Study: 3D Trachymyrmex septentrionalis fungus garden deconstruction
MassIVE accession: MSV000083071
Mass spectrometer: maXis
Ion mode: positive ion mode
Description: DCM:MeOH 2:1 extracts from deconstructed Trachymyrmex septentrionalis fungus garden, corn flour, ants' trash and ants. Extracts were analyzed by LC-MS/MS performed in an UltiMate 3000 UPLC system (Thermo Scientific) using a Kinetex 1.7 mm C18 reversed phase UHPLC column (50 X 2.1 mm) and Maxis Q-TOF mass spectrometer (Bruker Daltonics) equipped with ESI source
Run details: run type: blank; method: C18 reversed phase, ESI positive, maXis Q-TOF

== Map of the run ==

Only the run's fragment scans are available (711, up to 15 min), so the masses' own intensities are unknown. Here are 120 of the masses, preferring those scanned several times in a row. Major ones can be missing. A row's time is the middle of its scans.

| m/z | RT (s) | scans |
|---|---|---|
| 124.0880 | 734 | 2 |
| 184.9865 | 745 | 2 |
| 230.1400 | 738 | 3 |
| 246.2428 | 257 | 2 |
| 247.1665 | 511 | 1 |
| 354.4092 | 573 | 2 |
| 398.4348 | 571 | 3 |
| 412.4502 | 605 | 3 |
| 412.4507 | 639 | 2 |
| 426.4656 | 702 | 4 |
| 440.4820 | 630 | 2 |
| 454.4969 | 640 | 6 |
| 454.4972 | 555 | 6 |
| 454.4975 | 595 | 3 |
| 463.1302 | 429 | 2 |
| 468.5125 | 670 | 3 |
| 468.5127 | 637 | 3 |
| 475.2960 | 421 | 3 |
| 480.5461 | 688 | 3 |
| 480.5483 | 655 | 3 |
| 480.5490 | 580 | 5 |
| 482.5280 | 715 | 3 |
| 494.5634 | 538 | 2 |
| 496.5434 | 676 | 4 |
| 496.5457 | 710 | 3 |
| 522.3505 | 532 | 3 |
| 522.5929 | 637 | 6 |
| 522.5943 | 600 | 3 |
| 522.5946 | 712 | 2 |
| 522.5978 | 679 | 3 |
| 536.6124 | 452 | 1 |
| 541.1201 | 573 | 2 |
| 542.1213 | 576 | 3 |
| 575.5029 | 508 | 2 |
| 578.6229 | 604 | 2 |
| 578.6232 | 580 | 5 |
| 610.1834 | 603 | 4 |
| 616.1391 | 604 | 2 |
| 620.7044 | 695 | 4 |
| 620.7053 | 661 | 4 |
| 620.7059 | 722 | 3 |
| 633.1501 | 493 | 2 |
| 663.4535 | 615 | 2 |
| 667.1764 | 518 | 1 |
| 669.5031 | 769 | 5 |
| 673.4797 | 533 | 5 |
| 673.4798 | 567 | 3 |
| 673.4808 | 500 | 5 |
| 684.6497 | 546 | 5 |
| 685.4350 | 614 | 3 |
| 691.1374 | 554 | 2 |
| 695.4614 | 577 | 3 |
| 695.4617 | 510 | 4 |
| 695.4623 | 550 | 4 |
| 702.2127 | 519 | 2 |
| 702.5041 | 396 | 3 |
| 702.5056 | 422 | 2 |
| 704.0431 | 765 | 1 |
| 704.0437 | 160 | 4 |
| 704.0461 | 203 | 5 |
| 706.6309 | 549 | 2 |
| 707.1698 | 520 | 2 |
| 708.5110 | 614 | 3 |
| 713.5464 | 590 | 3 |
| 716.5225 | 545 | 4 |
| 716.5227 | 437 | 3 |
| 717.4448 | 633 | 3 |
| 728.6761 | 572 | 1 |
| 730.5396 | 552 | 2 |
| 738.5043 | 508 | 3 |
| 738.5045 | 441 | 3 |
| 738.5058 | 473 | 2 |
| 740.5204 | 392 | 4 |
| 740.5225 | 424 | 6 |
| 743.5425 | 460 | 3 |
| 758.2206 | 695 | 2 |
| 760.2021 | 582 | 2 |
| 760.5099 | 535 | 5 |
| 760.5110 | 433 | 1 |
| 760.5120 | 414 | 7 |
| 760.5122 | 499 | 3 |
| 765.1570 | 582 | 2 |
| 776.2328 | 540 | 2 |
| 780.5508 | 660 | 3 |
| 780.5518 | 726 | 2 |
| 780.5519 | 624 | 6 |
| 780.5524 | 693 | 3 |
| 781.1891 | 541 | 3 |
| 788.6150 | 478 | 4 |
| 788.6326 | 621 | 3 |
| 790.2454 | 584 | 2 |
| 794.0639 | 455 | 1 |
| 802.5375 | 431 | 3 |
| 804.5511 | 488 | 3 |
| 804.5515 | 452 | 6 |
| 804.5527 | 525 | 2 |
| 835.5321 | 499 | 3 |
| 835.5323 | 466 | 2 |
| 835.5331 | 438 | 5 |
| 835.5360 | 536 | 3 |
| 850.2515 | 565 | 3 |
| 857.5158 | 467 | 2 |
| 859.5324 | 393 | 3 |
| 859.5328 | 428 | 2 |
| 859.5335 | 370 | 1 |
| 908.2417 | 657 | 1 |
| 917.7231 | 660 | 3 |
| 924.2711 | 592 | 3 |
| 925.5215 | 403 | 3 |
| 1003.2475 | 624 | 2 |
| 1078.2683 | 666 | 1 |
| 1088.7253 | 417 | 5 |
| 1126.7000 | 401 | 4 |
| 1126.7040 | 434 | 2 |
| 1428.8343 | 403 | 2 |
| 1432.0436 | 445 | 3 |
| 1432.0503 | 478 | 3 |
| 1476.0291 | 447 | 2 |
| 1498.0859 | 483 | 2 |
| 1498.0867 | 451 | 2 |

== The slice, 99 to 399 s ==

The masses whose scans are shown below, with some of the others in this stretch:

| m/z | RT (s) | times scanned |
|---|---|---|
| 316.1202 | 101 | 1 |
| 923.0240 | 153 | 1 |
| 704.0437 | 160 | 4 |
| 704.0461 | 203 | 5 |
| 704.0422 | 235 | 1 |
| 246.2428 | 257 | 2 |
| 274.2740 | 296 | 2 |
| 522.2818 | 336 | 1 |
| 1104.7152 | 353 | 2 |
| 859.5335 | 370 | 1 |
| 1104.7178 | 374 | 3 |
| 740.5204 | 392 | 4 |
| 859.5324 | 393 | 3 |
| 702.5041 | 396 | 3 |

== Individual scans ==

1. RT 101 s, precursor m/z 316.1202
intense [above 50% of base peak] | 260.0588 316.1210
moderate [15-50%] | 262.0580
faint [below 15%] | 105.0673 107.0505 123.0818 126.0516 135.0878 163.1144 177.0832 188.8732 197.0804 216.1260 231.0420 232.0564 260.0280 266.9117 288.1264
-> C17H18ClN3O, seen as [M+H]+; assigned to Bumetrizole, Cc1cc(-n2nc3ccc(Cl)cc3n2)c(O)c(C(C)(C)C)c1.
Chance of each structure for C17H18ClN3O [M+H]+: Bumetrizole, Cc1cc(-n2nc3ccc(Cl)cc3n2)c(O)c(C(C)(C)C)c1 95% | other 5%
Fragment ions: m/z 316.1210 C17H19ClN3O+ precursor | m/z 288.1264 C16H19ClN3+ | m/z 260.0588 C13H11ClN3O+ | m/z 216.1260 C13H16N2O+• | m/z 123.0818 C8H11O+ | m/z 107.0505 C7H7O+

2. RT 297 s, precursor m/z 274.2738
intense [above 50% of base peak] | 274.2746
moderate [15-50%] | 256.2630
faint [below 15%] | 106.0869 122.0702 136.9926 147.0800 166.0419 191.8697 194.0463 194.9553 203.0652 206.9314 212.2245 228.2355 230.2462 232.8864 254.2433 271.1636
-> Ion C16H36NO2+, likely [M+H]+ of C16H35NO2; structure open.

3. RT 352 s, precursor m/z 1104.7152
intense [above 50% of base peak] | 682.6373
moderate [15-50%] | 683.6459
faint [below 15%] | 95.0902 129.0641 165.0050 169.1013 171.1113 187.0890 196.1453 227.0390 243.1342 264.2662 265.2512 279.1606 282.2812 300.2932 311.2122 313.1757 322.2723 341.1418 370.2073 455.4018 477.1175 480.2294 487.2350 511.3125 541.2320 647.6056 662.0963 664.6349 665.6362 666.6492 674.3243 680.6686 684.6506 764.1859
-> Tentative composition C54H107NO19P+.
Chance of each structure for C54H106NO19P [M+H]+: MIPC-D (C24), CCCCCCCCCCCCCCCCCCCCCC(O)C(O)C(=O)NC(COP(=O)(O)OC1C(O)C(O)C(O)C(O)C1OC1OC(CO)C(O)C(O)C1O)C(O)C(O)CCCCCCCCCCCCCC 29% | other 71%
Fragment ions: m/z 683.6459 C43H88O3P+ | m/z 682.6373 C42H84NO5+ | m/z 282.2812 C18H36NO+

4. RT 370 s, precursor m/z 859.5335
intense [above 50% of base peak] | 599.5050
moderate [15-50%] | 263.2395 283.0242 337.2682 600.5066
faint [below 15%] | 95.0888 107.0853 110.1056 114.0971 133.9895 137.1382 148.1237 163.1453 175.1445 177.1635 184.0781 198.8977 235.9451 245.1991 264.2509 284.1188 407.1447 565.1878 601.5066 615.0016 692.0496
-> Ion C45H80O13P+, likely [M+H]+ of C45H79O13P; structure open.
Fragment ions: m/z 599.5050 C39H67O4+ | m/z 263.2395 C18H31O+ | m/z 177.1635 C13H21+ | m/z 107.0853 C8H11+

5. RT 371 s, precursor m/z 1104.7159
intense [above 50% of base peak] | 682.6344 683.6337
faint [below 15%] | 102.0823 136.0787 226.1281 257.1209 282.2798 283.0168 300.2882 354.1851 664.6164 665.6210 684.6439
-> [M+H]+ of C54H106NO19P; a weak lead is MIPC-D (C24), CCCCCCCCCCCCCCCCCCCCCC(O)C(O)C(=O)NC(COP(=O)(O)OC1C(O)C(O)C(O)C(O)C1OC1OC(CO)C(O)C(O)C1O)C(O)C(O)CCCCCCCCCCCCCC or something close to it.
Chance of each structure for C54H106NO19P [M+H]+: MIPC-D (C24), CCCCCCCCCCCCCCCCCCCCCC(O)C(O)C(=O)NC(COP(=O)(O)OC1C(O)C(O)C(O)C(O)C1OC1OC(CO)C(O)C(O)C1O)C(O)C(O)CCCCCCCCCCCCCC 16% | other 84%
Fragment ions: m/z 684.6439 C42H87NO3P+ | m/z 682.6344 C42H84NO5+ | m/z 282.2798 C18H36NO+

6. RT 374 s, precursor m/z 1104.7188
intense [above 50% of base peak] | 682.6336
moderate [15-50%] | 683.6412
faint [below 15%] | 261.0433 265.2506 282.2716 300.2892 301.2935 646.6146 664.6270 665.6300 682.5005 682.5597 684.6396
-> [M+H]+ of C54H106NO19P; a weak lead is MIPC-D (C24), CCCCCCCCCCCCCCCCCCCCCC(O)C(O)C(=O)NC(COP(=O)(O)OC1C(O)C(O)C(O)C(O)C1OC1OC(CO)C(O)C(O)C1O)C(O)C(O)CCCCCCCCCCCCCC or something close to it.
Chance of each structure for C54H106NO19P [M+H]+: MIPC-D (C24), CCCCCCCCCCCCCCCCCCCCCC(O)C(O)C(=O)NC(COP(=O)(O)OC1C(O)C(O)C(O)C(O)C1OC1OC(CO)C(O)C(O)C1O)C(O)C(O)CCCCCCCCCCCCCC 16% | other 84%
Fragment ions: m/z 682.6336 C42H84NO5+ | m/z 682.5005 C35H73NO9P+ | m/z 664.6270 C42H82NO4+ | m/z 300.2892 C18H38NO2+

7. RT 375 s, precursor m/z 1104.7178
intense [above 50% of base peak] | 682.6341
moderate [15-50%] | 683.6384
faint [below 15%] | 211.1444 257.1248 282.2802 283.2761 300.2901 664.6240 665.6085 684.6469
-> [M+H]+ of C54H106NO19P; a weak lead is MIPC-D (C24), CCCCCCCCCCCCCCCCCCCCCC(O)C(O)C(=O)NC(COP(=O)(O)OC1C(O)C(O)C(O)C(O)C1OC1OC(CO)C(O)C(O)C1O)C(O)C(O)CCCCCCCCCCCCCC or something close to it.
Chance of each structure for C54H106NO19P [M+H]+: MIPC-D (C24), CCCCCCCCCCCCCCCCCCCCCC(O)C(O)C(=O)NC(COP(=O)(O)OC1C(O)C(O)C(O)C(O)C1OC1OC(CO)C(O)C(O)C1O)C(O)C(O)CCCCCCCCCCCCCC 16% | other 84%
Fragment ions: m/z 684.6469 C42H87NO3P+ | m/z 682.6341 C42H84NO5+ | m/z 665.6085 C42H81O5+ | m/z 664.6240 C42H82NO4+ | m/z 300.2901 C18H38NO2+ | m/z 282.2802 C18H36NO+

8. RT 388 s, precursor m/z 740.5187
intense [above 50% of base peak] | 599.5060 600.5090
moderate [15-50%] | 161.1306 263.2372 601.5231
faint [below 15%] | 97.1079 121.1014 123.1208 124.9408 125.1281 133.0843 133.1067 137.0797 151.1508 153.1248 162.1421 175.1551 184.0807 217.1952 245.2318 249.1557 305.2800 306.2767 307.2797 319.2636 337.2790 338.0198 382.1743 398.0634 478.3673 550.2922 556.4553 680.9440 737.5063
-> Level 3: PE 36:4 | C41H74NO8P | [M+H]+. Sum composition; the individual chains are not resolved.
Fragment ions: m/z 601.5231 C39H69O4+ | m/z 599.5060 C39H67O4+ | m/z 478.3673 C25H53NO5P+ | m/z 337.2790 C24H35N+• | m/z 319.2636 C21H35O2+ | m/z 263.2372 C18H31O+ | m/z 217.1952 C16H25+ | m/z 121.1014 C9H13+

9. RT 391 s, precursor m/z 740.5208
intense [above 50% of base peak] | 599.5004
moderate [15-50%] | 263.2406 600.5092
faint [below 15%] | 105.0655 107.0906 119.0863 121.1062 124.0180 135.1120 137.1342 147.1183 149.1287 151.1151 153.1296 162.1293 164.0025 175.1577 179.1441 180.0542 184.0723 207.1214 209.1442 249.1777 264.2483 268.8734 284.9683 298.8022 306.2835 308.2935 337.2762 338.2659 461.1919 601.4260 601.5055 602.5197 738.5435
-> The ion is C41H75NO8P+.
Fragment ions: m/z 337.2762 C21H37O3+ | m/z 179.1441 C12H19O+ | m/z 162.1293 C11H16N+ | m/z 147.1183 C11H15+ | m/z 119.0863 C9H11+

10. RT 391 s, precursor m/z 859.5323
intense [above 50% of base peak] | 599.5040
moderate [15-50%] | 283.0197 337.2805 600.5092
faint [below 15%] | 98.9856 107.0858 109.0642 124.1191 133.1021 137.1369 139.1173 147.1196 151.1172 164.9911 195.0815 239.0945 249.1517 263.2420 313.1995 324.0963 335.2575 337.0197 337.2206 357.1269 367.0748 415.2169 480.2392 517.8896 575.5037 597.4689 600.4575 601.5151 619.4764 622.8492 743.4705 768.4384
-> Ion C45H80O13P+, likely [M+H]+ of C45H79O13P; structure open.
Fragment ions: m/z 619.4764 C34H67O9+ | m/z 599.5040 C39H67O4+ | m/z 575.5037 C37H67O4+ | m/z 335.2575 C21H35O3+ | m/z 195.0815 C14H11O+ | m/z 133.1021 C10H13+ | m/z 109.0642 C7H9O+ | m/z 107.0858 C8H11+ | m/z 98.9856 H4O4P+

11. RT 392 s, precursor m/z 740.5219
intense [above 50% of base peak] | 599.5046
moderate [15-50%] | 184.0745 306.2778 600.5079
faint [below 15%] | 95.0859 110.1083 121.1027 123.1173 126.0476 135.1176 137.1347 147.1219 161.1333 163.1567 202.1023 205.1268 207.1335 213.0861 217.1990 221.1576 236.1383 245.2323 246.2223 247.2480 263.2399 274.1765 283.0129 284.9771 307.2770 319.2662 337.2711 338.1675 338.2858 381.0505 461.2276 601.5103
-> The ion is C41H75NO8P+.
Fragment ions: m/z 599.5046 C39H67O4+ | m/z 338.2858 C24H36N+ | m/z 246.2223 C17H28N+ | m/z 184.0745 C5H15NO4P+ | m/z 161.1333 C12H17+ | m/z 135.1176 C10H15+ | m/z 123.1173 C9H15+ | m/z 95.0859 C7H11+

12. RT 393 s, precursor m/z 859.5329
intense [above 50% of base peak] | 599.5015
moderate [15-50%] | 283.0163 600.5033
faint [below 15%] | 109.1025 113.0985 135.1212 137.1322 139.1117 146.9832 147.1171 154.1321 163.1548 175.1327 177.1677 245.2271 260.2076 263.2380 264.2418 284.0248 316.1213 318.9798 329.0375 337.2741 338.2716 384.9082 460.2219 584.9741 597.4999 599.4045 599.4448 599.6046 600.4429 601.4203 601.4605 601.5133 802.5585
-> Ion C45H80O13P+, likely [M+H]+ of C45H79O13P; structure open.
Fragment ions: m/z 601.4605 C34H66O6P+ | m/z 599.5015 C39H67O4+ | m/z 599.4448 C34H64O6P+ | m/z 597.4999 C36H70O4P+ | m/z 337.2741 C21H37O3+ | m/z 283.0163 C15H8O4P+ | m/z 263.2380 C18H31O+ | m/z 245.2271 C18H29+ | m/z 175.1327 C9H19O3+ | m/z 137.1322 C10H17+

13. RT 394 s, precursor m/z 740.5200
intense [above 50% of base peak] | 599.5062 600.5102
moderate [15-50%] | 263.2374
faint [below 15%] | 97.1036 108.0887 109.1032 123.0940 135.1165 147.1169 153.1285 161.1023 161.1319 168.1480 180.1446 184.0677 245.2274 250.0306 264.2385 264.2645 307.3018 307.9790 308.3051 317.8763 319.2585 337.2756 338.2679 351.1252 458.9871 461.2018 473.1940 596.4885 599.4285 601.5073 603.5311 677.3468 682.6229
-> The ion is C41H75NO8P+.
Fragment ions: m/z 600.5102 C35H71NO4P+ | m/z 599.5062 C39H67O4+ | m/z 338.2679 C20H36NO3+ | m/z 337.2756 C21H37O3+ | m/z 307.3018 C21H39O+ | m/z 263.2374 C18H31O+ | m/z 245.2274 C18H29+ | m/z 153.1285 C10H17O+ | m/z 147.1169 C11H15+ | m/z 135.1165 C10H15+

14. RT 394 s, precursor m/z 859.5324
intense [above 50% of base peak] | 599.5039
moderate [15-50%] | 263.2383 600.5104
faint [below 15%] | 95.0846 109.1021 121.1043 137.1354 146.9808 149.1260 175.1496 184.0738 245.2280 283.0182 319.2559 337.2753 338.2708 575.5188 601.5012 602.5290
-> Ion C45H80O13P+, likely [M+H]+ of C45H79O13P; structure open.
Fragment ions: m/z 600.5104 C39H68O4+• | m/z 599.5039 C39H67O4+ | m/z 337.2753 C21H37O3+ | m/z 283.0182 C15H8O4P+ | m/z 263.2383 C18H31O+ | m/z 245.2280 C18H29+ | m/z 175.1496 C13H19+ | m/z 109.1021 C8H13+

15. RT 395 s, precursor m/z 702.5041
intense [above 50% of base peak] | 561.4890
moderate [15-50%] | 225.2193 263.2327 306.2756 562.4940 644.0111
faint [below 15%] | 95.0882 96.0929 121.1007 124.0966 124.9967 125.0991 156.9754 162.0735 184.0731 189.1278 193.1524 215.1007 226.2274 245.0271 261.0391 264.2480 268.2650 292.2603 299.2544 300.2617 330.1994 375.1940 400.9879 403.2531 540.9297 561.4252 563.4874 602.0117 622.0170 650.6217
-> The ion is C38H73NO8P+. Likely class: Glycerophospholipids.
Fragment ions: m/z 561.4890 C36H65O4+ | m/z 375.1940 C18H32O6P+ | m/z 268.2650 C17H34NO+ | m/z 189.1278 C13H17O+ | m/z 184.0731 C5H15NO4P+ | m/z 121.1007 C9H13+

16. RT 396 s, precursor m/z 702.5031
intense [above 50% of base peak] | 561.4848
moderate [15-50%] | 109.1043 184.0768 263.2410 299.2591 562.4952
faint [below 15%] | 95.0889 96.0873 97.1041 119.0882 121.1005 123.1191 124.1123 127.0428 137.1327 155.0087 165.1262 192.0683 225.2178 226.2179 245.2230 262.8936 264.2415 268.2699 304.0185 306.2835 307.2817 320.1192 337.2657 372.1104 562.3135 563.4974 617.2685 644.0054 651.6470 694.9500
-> Tentative composition C38H73NO8P+.
Fragment ions: m/z 562.4952 C32H69NO4P+ | m/z 299.2591 C18H35O3+ | m/z 226.2179 C14H28NO+ | m/z 184.0768 C12H10NO+ | m/z 137.1327 C10H17+ | m/z 124.1123 C8H14N+ | m/z 121.1005 C9H13+

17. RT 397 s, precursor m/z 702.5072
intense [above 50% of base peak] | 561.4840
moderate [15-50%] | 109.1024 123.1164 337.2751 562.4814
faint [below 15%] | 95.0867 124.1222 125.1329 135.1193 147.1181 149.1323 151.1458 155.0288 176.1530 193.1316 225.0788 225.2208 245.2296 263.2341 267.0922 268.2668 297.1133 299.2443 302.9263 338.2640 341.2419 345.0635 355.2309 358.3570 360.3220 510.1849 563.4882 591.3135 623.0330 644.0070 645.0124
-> The ion is C38H73NO8P+. Likely class: Glycerophospholipids.
Fragment ions: m/z 337.2751 C21H37O3+ | m/z 297.1133 C18H17O4+ | m/z 225.2208 C15H29O+ | m/z 149.1323 C11H17+ | m/z 147.1181 C11H15+ | m/z 125.1329 C9H17+ | m/z 123.1164 C9H15+ | m/z 109.1024 C8H13+ | m/z 95.0867 C7H11+

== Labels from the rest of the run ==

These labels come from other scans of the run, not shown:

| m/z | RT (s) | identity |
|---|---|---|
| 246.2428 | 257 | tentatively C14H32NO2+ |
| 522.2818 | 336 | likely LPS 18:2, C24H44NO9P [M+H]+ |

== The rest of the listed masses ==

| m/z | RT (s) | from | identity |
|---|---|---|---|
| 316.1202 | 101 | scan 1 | Bumetrizole, C17H18ClN3O [M+H]+, usually a lab contaminant |
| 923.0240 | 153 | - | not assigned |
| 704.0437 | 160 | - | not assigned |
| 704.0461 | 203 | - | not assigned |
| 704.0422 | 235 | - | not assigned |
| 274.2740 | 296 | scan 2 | probably C16H35NO2 [M+H]+ |
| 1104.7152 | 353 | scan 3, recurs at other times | tentatively C54H107NO19P+ (perhaps background, or a peak's tail) |
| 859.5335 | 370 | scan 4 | probably C45H79O13P [M+H]+ |
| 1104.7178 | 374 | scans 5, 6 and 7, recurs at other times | tentatively MIPC-D (C24) or an isomer, C54H106NO19P [M+H]+ (perhaps background, or a peak's tail) |
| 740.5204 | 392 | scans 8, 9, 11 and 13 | PE 36:4, C41H74NO8P [M+H]+ |
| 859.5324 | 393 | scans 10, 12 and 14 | probably C45H79O13P [M+H]+ |
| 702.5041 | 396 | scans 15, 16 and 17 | C38H73NO8P+ |